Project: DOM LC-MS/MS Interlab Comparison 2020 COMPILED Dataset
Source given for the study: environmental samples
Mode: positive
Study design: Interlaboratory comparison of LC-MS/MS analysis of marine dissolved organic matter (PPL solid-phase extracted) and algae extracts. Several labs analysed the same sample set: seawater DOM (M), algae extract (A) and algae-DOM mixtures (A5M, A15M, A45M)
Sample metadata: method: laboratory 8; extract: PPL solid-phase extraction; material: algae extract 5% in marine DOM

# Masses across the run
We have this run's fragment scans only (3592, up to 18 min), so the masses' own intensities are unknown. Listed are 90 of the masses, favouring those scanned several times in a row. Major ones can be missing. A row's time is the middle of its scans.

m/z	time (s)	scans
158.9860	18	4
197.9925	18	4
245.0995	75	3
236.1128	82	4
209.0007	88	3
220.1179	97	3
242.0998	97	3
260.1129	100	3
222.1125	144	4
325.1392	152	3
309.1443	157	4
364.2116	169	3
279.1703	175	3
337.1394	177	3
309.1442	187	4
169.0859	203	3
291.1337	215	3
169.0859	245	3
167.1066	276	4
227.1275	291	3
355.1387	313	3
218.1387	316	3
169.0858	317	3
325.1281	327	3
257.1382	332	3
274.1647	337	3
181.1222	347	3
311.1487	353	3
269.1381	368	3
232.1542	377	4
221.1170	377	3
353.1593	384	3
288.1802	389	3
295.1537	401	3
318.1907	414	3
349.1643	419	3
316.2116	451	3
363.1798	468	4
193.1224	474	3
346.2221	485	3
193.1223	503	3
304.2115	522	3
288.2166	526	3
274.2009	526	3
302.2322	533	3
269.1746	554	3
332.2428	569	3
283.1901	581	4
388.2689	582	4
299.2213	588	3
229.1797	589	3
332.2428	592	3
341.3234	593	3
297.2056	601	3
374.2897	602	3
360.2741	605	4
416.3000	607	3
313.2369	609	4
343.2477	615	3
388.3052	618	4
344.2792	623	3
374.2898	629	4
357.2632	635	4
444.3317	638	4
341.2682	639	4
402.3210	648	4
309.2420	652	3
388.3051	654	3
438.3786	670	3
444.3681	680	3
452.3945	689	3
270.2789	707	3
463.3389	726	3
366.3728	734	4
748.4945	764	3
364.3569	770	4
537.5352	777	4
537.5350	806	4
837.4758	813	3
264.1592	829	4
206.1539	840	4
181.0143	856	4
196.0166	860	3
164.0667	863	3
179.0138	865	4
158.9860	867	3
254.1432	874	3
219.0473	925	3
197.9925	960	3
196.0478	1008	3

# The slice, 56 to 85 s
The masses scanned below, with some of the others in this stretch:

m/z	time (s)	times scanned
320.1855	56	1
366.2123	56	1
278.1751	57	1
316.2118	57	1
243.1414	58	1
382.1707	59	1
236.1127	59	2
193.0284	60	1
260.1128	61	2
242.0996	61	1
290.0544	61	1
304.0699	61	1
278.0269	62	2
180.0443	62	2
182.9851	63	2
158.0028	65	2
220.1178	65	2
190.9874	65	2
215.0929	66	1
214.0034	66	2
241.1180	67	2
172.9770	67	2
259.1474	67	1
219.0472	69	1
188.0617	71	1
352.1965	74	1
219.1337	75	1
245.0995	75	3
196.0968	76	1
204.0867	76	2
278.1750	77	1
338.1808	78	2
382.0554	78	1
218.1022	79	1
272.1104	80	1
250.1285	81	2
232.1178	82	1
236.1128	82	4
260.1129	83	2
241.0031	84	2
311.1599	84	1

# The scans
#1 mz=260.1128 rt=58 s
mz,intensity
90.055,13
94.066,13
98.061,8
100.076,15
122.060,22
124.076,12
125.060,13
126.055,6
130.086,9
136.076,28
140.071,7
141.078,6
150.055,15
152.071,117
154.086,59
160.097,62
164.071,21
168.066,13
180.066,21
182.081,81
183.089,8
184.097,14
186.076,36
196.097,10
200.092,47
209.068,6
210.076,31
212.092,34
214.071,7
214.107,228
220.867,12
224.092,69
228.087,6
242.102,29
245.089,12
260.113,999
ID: Likely formula C11H17NO6 ([M+H]+, ion C11H18NO6+).
Peak formulas, by exact mass: m/z 260.113 precursor; m/z 242.102 C11H16NO5+ (loss of H2O); m/z 224.092 C11H14NO4+ (loss of 2 H2O); m/z 214.107 C10H16NO4+ (loss of CH2O2); m/z 212.092 C10H14NO4+ (loss of CH4O2); m/z 210.076 C10H12NO4+; m/z 200.092 C9H14NO4+ (loss of C2H4O2); m/z 196.097 C10H14NO3+ (loss of CH2O2 + H2O); m/z 186.076 C8H12NO4+ (loss of C3H6O2); m/z 184.097 C9H14NO3+ (loss of C2H4O3); m/z 182.081 C9H12NO3+ (loss of C2H6O3); m/z 180.066 C9H10NO3+; m/z 168.066 C8H10NO3+ (loss of C3H8O3); m/z 164.071 C9H10NO2+; m/z 160.097 C7H14NO3+ (loss of C4H4O3); m/z 154.086 C8H12NO2+ (loss of C3H6O4); m/z 152.071 C8H10NO2+ (loss of C3H8O4); m/z 150.055 C8H8NO2+; m/z 136.076 C8H10NO+ (loss of C3H8O5); m/z 130.086 C6H12NO2+ (loss of C5H6O4); m/z 125.060 C7H9O2+ (loss of C4H9NO4); m/z 124.076 C7H10NO+ (loss of C4H8O5); m/z 122.060 C7H8NO+ (loss of C4H10O5); m/z 100.076 C5H10NO+ (loss of C6H8O5); m/z 94.066 C6H8N+ (loss of C5H10O6); m/z 90.055 C3H8NO2+ (loss of C8H10O4)

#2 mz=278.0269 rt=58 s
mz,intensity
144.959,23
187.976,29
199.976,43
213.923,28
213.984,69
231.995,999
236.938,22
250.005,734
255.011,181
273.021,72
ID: Reads as metal adduct ion.

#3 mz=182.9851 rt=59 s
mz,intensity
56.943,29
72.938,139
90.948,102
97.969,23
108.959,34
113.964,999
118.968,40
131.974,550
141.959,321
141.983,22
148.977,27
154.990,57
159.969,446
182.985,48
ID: Reads as inorganic or metal-containing ion.

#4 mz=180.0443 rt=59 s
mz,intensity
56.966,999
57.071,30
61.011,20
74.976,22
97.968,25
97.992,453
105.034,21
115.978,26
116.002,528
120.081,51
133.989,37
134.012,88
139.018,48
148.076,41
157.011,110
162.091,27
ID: Likely calcium adduct ion: CaC6H10N3O+.

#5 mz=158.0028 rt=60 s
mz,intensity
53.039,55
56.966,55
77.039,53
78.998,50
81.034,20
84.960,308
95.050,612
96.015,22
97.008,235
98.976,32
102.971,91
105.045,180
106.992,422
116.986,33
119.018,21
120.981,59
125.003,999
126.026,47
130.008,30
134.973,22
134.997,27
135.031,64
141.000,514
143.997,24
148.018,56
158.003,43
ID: By mass alone: 77.039 C6H5+.

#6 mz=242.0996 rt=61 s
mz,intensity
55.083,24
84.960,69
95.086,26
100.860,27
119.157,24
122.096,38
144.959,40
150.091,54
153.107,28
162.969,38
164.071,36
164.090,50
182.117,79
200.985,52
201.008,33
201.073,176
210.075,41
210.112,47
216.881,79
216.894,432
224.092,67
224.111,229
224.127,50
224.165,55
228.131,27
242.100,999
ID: Ion formula C9H17NNaO5+; adduct and structure open. This ion alone may not settle the call.

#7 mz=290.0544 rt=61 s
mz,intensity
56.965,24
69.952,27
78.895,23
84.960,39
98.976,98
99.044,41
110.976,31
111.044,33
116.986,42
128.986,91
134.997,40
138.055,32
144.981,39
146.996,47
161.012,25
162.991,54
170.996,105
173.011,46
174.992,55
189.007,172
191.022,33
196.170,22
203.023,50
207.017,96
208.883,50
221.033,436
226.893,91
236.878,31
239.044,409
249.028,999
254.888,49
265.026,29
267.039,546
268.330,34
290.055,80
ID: Reads as metal adduct ion.

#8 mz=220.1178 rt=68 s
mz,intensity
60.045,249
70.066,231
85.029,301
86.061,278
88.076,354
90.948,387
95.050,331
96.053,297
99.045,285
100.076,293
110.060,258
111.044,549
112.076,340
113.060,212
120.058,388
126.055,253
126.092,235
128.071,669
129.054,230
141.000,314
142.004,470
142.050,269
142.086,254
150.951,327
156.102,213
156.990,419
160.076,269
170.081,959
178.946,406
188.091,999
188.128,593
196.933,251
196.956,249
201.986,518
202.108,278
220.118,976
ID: Ion formula C9H18NO5+; adduct and structure open.
Structure candidates for C9H17NO5 [M+H]+, most likely first: COC1OC(C)C(O)C(NC(C)=O)C1O 0.13; COC1C(O)OC(C)C(NC(C)=O)C1O 0.03; none of these 0.84
Peak formulas, by exact mass: m/z 220.118 precursor; m/z 202.108 C9H16NO4+ (loss of H2O); m/z 188.091 C8H14NO4+ (loss of CH4O); m/z 170.081 C8H12NO3+; m/z 156.102 C8H14NO2+ (loss of CH2O2 + H2O); m/z 142.086 C7H12NO2+ (loss of C2H6O3); m/z 142.050 C6H8NO3+; m/z 129.054 C6H9O3+ (loss of C3H9NO2); m/z 128.071 C6H10NO2+ (loss of C3H8O3); m/z 126.092 C7H12NO+ (loss of C2H6O4); m/z 126.055 C6H8NO2+; m/z 120.058 C8H8O+•; m/z 113.060 C6H9O2+ (loss of C3H9NO3); m/z 112.076 C6H10NO+ (loss of C3H8O4); m/z 111.044 C6H7O2+; m/z 110.060 C6H8NO+; m/z 100.076 C5H10NO+ (loss of C4H8O4); m/z 99.045 C5H7O2+ (loss of C4H11NO3); m/z 95.050 C6H7O+; m/z 88.076 C4H10NO+ (loss of C5H8O4); m/z 86.061 C4H8NO+ (loss of C5H10O4); m/z 85.029 C4H5O2+ (loss of C5H13NO3); m/z 70.066 C4H8N+ (loss of C5H10O5); m/z 60.045 C2H6NO+ (loss of C7H12O4)

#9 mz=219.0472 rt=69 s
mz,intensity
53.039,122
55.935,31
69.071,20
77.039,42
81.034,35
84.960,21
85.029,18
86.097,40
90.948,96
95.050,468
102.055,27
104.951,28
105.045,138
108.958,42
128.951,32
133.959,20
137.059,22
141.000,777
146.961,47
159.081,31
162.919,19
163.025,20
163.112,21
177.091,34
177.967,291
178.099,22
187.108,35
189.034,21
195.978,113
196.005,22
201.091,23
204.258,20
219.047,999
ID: Diphenylsulfone, O=S(=O)(c1ccccc1)c1ccccc1 or a close isomer (C12H10O2S, [M+H]+). Class: Benzene and substituted derivatives.
Structure candidates for C12H10O2S [M+H]+, most likely first: Diphenylsulfone, O=S(=O)(c1ccccc1)c1ccccc1 0.45; none of these 0.55
Peak formulas, by exact mass: m/z 219.047 precursor; m/z 141.000 C6H5O2S+ (loss of C6H6); m/z 95.050 C6H7O+ (loss of C6H4OS); m/z 81.034 C5H5O+ (loss of C7H6OS); m/z 77.039 C6H5+ (loss of C6H6O2S); m/z 53.039 C4H5+ (loss of C8H6O2S)

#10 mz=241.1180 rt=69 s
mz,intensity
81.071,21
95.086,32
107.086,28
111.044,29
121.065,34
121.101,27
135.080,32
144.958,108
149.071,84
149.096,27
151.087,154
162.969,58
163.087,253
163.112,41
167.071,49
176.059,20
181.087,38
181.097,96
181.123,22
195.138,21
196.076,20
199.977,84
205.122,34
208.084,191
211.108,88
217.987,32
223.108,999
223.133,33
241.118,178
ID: Ion formula probably C11H17N2O4+.
Peak formulas, by exact mass: m/z 241.118 precursor; m/z 223.108 C11H15N2O3+ (loss of H2O); m/z 211.108 C10H15N2O3+ (loss of CH2O); m/z 208.084 C10H12N2O3+•; m/z 181.097 C9H13N2O2+ (loss of C2H4O2); m/z 167.071 C9H11O3+ (loss of C2H6N2O); m/z 163.087 C9H11N2O+ (loss of C2H6O3); m/z 151.087 C8H11N2O+ (loss of C3H6O3); m/z 149.071 C8H9N2O+ (loss of C3H8O3)

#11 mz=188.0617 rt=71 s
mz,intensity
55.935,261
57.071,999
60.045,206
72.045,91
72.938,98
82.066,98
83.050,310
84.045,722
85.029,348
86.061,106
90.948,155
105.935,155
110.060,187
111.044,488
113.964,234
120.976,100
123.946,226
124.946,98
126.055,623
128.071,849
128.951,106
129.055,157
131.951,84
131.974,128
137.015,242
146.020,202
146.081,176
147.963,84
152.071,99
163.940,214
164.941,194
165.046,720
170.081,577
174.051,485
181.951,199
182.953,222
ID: By mass alone: 128.071 C6H10NO2+, 126.055 C6H8NO2+, 111.044 C6H7O2+, 110.060 C6H8NO+.

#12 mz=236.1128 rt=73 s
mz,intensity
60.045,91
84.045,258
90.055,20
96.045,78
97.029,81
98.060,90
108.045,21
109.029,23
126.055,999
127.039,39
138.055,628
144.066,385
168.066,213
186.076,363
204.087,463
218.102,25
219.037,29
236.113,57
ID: [M+H]+ of C9H17NO6; probably Methyl 2-acetamido-2-deoxy-glucopyranoside, COC1OC(CO)C(O)C(O)C1NC(C)=O or a near isomer.
Peak formulas, by exact mass: m/z 236.113 precursor; m/z 204.087 C8H14NO5+ (loss of CH4O); m/z 186.076 C8H12NO4+; m/z 168.066 C8H10NO3+; m/z 144.066 C6H10NO3+ (loss of C3H8O3); m/z 138.055 C7H8NO2+; m/z 126.055 C6H8NO2+; m/z 98.060 C5H8NO+ (loss of C4H10O5); m/z 97.029 C5H5O2+; m/z 96.045 C5H6NO+; m/z 84.045 C4H6NO+ (loss of C5H12O5); m/z 60.045 C2H6NO+ (loss of C7H12O5)

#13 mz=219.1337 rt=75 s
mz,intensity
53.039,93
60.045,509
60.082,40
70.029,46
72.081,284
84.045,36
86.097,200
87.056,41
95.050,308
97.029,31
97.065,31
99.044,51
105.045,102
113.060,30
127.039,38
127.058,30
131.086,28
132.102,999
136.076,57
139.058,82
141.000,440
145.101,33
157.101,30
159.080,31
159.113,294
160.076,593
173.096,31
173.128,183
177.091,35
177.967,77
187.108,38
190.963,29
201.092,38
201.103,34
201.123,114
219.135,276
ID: Likely formula C9H18N2O4 ([M+H]+, ion C9H19N2O4+). Class: Carboxylic acids and derivatives.
Peak formulas, by exact mass: m/z 219.135 precursor; m/z 201.123 C9H17N2O3+ (loss of H2O); m/z 173.128 C8H17N2O2+ (loss of CH2O2); m/z 159.113 C7H15N2O2+ (loss of C2H4O2); m/z 136.076 C8H10NO+; m/z 132.102 C6H14NO2+ (loss of C3H5NO2); m/z 105.045 C6H5N2+; m/z 99.044 C5H7O2+ (loss of C4H12N2O2); m/z 95.050 C6H7O+; m/z 87.056 C3H7N2O+ (loss of C6H12O3); m/z 86.097 C5H12N+ (loss of C4H7NO4); m/z 72.081 C4H10N+ (loss of C5H9NO4); m/z 70.029 C3H4NO+ (loss of C6H15NO3); m/z 60.082 C3H10N+ (loss of C6H9NO4); m/z 60.045 C2H6NO+ (loss of C7H13NO3); m/z 53.039 C4H5+ (loss of C5H14N2O4)

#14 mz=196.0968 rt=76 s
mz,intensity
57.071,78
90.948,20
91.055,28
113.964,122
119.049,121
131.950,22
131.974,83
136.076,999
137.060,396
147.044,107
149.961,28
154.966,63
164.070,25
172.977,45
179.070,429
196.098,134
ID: [M+H]+ of Tyrosine methyl ester (C10H13NO3); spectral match. COC(=O)C(N)Cc1ccc(O)cc1.
Peak formulas, by exact mass: m/z 196.098 precursor; m/z 179.070 C10H11O3+ (loss of NH3); m/z 147.044 C9H7O2+; m/z 137.060 C8H9O2+ (loss of C2H5NO); m/z 136.076 C8H10NO+ tyrosine immonium; m/z 119.049 C8H7O+ (loss of C2H7NO2); m/z 91.055 C7H7+ benzyl/tropylium

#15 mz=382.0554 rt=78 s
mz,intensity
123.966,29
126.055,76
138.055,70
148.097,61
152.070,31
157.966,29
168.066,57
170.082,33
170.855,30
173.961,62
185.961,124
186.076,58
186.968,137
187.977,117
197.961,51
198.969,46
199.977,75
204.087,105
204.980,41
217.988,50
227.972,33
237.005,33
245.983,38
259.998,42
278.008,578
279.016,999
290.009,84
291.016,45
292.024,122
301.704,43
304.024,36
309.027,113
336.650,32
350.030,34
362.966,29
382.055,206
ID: Likely iron adduct ion: FeC12H22O10+.

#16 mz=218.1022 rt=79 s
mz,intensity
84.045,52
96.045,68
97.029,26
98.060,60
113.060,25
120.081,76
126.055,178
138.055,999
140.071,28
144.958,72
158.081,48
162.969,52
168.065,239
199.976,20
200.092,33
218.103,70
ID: Comes out with scan 12, and together they fit one molecule, C9H17NO6, as [M+H]+ there and [M+H-H2O]+ here. So this ion is probably C9H16NO5+.
Peak formulas, by exact mass: m/z 218.103 precursor; m/z 168.065 C8H10NO3+; m/z 158.081 C7H12NO3+ (loss of C2H4O2); m/z 138.055 C7H8NO2+; m/z 126.055 C6H8NO2+ (loss of C3H8O3); m/z 120.081 C8H10N+; m/z 98.060 C5H8NO+ (loss of C4H8O4); m/z 96.045 C5H6NO+ (loss of C4H10O4); m/z 84.045 C4H6NO+ (loss of C5H10O4)

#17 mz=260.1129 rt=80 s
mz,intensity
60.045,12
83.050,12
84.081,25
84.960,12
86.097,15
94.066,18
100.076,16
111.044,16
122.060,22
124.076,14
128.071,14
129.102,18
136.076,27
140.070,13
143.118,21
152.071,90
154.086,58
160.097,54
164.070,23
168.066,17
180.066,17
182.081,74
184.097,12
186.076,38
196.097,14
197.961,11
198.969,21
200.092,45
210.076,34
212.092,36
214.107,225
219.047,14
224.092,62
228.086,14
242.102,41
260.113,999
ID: Likely formula C11H17NO6 ([M+H]+, ion C11H18NO6+). Class: Carboxylic acids and derivatives.
Peak formulas, by exact mass: m/z 260.113 precursor; m/z 242.102 C11H16NO5+ (loss of H2O); m/z 228.086 C10H14NO5+ (loss of CH4O); m/z 224.092 C11H14NO4+ (loss of 2 H2O); m/z 214.107 C10H16NO4+ (loss of CH2O2); m/z 212.092 C10H14NO4+ (loss of CH4O2); m/z 210.076 C10H12NO4+; m/z 200.092 C9H14NO4+ (loss of C2H4O2); m/z 196.097 C10H14NO3+ (loss of CH2O2 + H2O); m/z 186.076 C8H12NO4+ (loss of C3H6O2); m/z 184.097 C9H14NO3+ (loss of C2H4O3); m/z 182.081 C9H12NO3+ (loss of C2H6O3); m/z 180.066 C9H10NO3+; m/z 168.066 C8H10NO3+ (loss of C3H8O3); m/z 164.070 C9H10NO2+; m/z 160.097 C7H14NO3+ (loss of C4H4O3); m/z 154.086 C8H12NO2+ (loss of C3H6O4); m/z 152.071 C8H10NO2+ (loss of C3H8O4); m/z 140.070 C7H10NO2+ (loss of C4H8O4); m/z 136.076 C8H10NO+ (loss of C3H8O5); m/z 128.071 C6H10NO2+ (loss of C5H8O4); m/z 124.076 C7H10NO+ (loss of C4H8O5); m/z 122.060 C7H8NO+ (loss of C4H10O5); m/z 111.044 C6H7O2+ (loss of C5H11NO4); m/z 100.076 C5H10NO+ (loss of C6H8O5); m/z 94.066 C6H8N+ (loss of C5H10O6); m/z 86.097 C5H12N+ (loss of C6H6O6); m/z 84.081 C5H10N+ (loss of C6H8O6); m/z 83.050 C5H7O+ (loss of C6H11NO5); m/z 60.045 C2H6NO+

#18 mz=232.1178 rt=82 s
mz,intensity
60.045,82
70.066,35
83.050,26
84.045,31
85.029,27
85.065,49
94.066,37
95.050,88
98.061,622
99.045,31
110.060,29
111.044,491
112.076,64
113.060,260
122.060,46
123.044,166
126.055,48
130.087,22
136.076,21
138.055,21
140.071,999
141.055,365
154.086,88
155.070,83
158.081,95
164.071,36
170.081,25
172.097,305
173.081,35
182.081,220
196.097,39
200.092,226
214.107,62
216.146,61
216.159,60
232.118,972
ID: Ion formula C10H18NO5+; adduct and structure open.
Peak formulas, by exact mass: m/z 232.118 precursor; m/z 214.107 C10H16NO4+ (loss of H2O); m/z 200.092 C9H14NO4+ (loss of CH4O); m/z 182.081 C9H12NO3+; m/z 172.097 C8H14NO3+ (loss of C2H4O2); m/z 158.081 C7H12NO3+ (loss of C3H6O2); m/z 155.070 C8H11O3+ (loss of C2H7NO2); m/z 154.086 C8H12NO2+ (loss of C2H6O3); m/z 141.055 C7H9O3+ (loss of C3H9NO2); m/z 140.071 C7H10NO2+ (loss of C3H8O3); m/z 126.055 C6H8NO2+ (loss of C4H10O3); m/z 123.044 C7H7O2+; m/z 122.060 C7H8NO+; m/z 113.060 C6H9O2+ (loss of C4H9NO3); m/z 112.076 C6H10NO+ (loss of C4H8O4); m/z 111.044 C6H7O2+ (loss of C4H11NO3); m/z 98.061 C5H8NO+ (loss of C5H10O4); m/z 95.050 C6H7O+ (loss of C4H11NO4); m/z 85.065 C5H9O+ (loss of C5H9NO4); m/z 60.045 C2H6NO+ (loss of C8H12O4)

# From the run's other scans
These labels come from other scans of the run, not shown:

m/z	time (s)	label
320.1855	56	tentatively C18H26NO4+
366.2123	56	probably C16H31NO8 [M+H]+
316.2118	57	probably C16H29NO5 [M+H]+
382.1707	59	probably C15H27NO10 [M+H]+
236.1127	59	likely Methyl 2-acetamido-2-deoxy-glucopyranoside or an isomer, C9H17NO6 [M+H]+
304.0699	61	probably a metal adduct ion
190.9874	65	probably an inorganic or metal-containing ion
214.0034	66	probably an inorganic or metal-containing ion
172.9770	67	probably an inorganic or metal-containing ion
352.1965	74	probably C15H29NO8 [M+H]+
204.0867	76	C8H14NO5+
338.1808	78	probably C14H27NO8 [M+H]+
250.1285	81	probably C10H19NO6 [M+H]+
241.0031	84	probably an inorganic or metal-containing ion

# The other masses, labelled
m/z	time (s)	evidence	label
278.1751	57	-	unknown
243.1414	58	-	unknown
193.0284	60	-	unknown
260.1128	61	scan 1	probably C11H17NO6 [M+H]+
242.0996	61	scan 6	probably C9H17NNaO5+
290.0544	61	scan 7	probably a metal adduct ion
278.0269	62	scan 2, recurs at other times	probably a metal adduct ion (perhaps background, or a peak's tail)
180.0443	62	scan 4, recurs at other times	probably a calcium adduct ion (perhaps background, or a peak's tail)
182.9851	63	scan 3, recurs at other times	probably an inorganic or metal-containing ion (perhaps background, or a peak's tail)
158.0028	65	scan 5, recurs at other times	unknown (perhaps background, or a peak's tail)
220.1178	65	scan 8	C9H18NO5+
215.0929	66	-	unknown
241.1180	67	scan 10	tentatively C11H17N2O4+
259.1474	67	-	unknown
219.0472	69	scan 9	Diphenylsulfone or an isomer, C12H10O2S [M+H]+, usually a lab contaminant
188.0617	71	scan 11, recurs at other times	unknown (perhaps background, or a peak's tail)
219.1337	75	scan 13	probably C9H18N2O4 [M+H]+
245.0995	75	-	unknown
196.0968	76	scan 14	putatively Tyrosine methyl ester, C10H13NO3 [M+H]+
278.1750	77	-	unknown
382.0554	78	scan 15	probably an iron adduct ion
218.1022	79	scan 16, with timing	probably [M+H-H2O]+ of the molecule that gives 236.1128 (likely Methyl 2-acetamido-2-deoxy-glucopyranoside or an isomer)
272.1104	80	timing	probably [M+Na]+ of the molecule that gives 250.1285 (C10H19NO6)
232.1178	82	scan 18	C10H18NO5+
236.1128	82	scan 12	likely Methyl 2-acetamido-2-deoxy-glucopyranoside or an isomer, C9H17NO6 [M+H]+
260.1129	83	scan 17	probably C11H17NO6 [M+H]+
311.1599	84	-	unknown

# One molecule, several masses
- At 81 s, 2 masses probably come from one molecule, C10H19NO6: 250.1285 [M+H]+ and 272.1104 [M+Na]+.
- At 82 s, 2 masses probably come from one molecule, likely Methyl 2-acetamido-2-deoxy-glucopyranoside or an isomer (C9H17NO6): 236.1128 [M+H]+ and 218.1022 [M+H-H2O]+.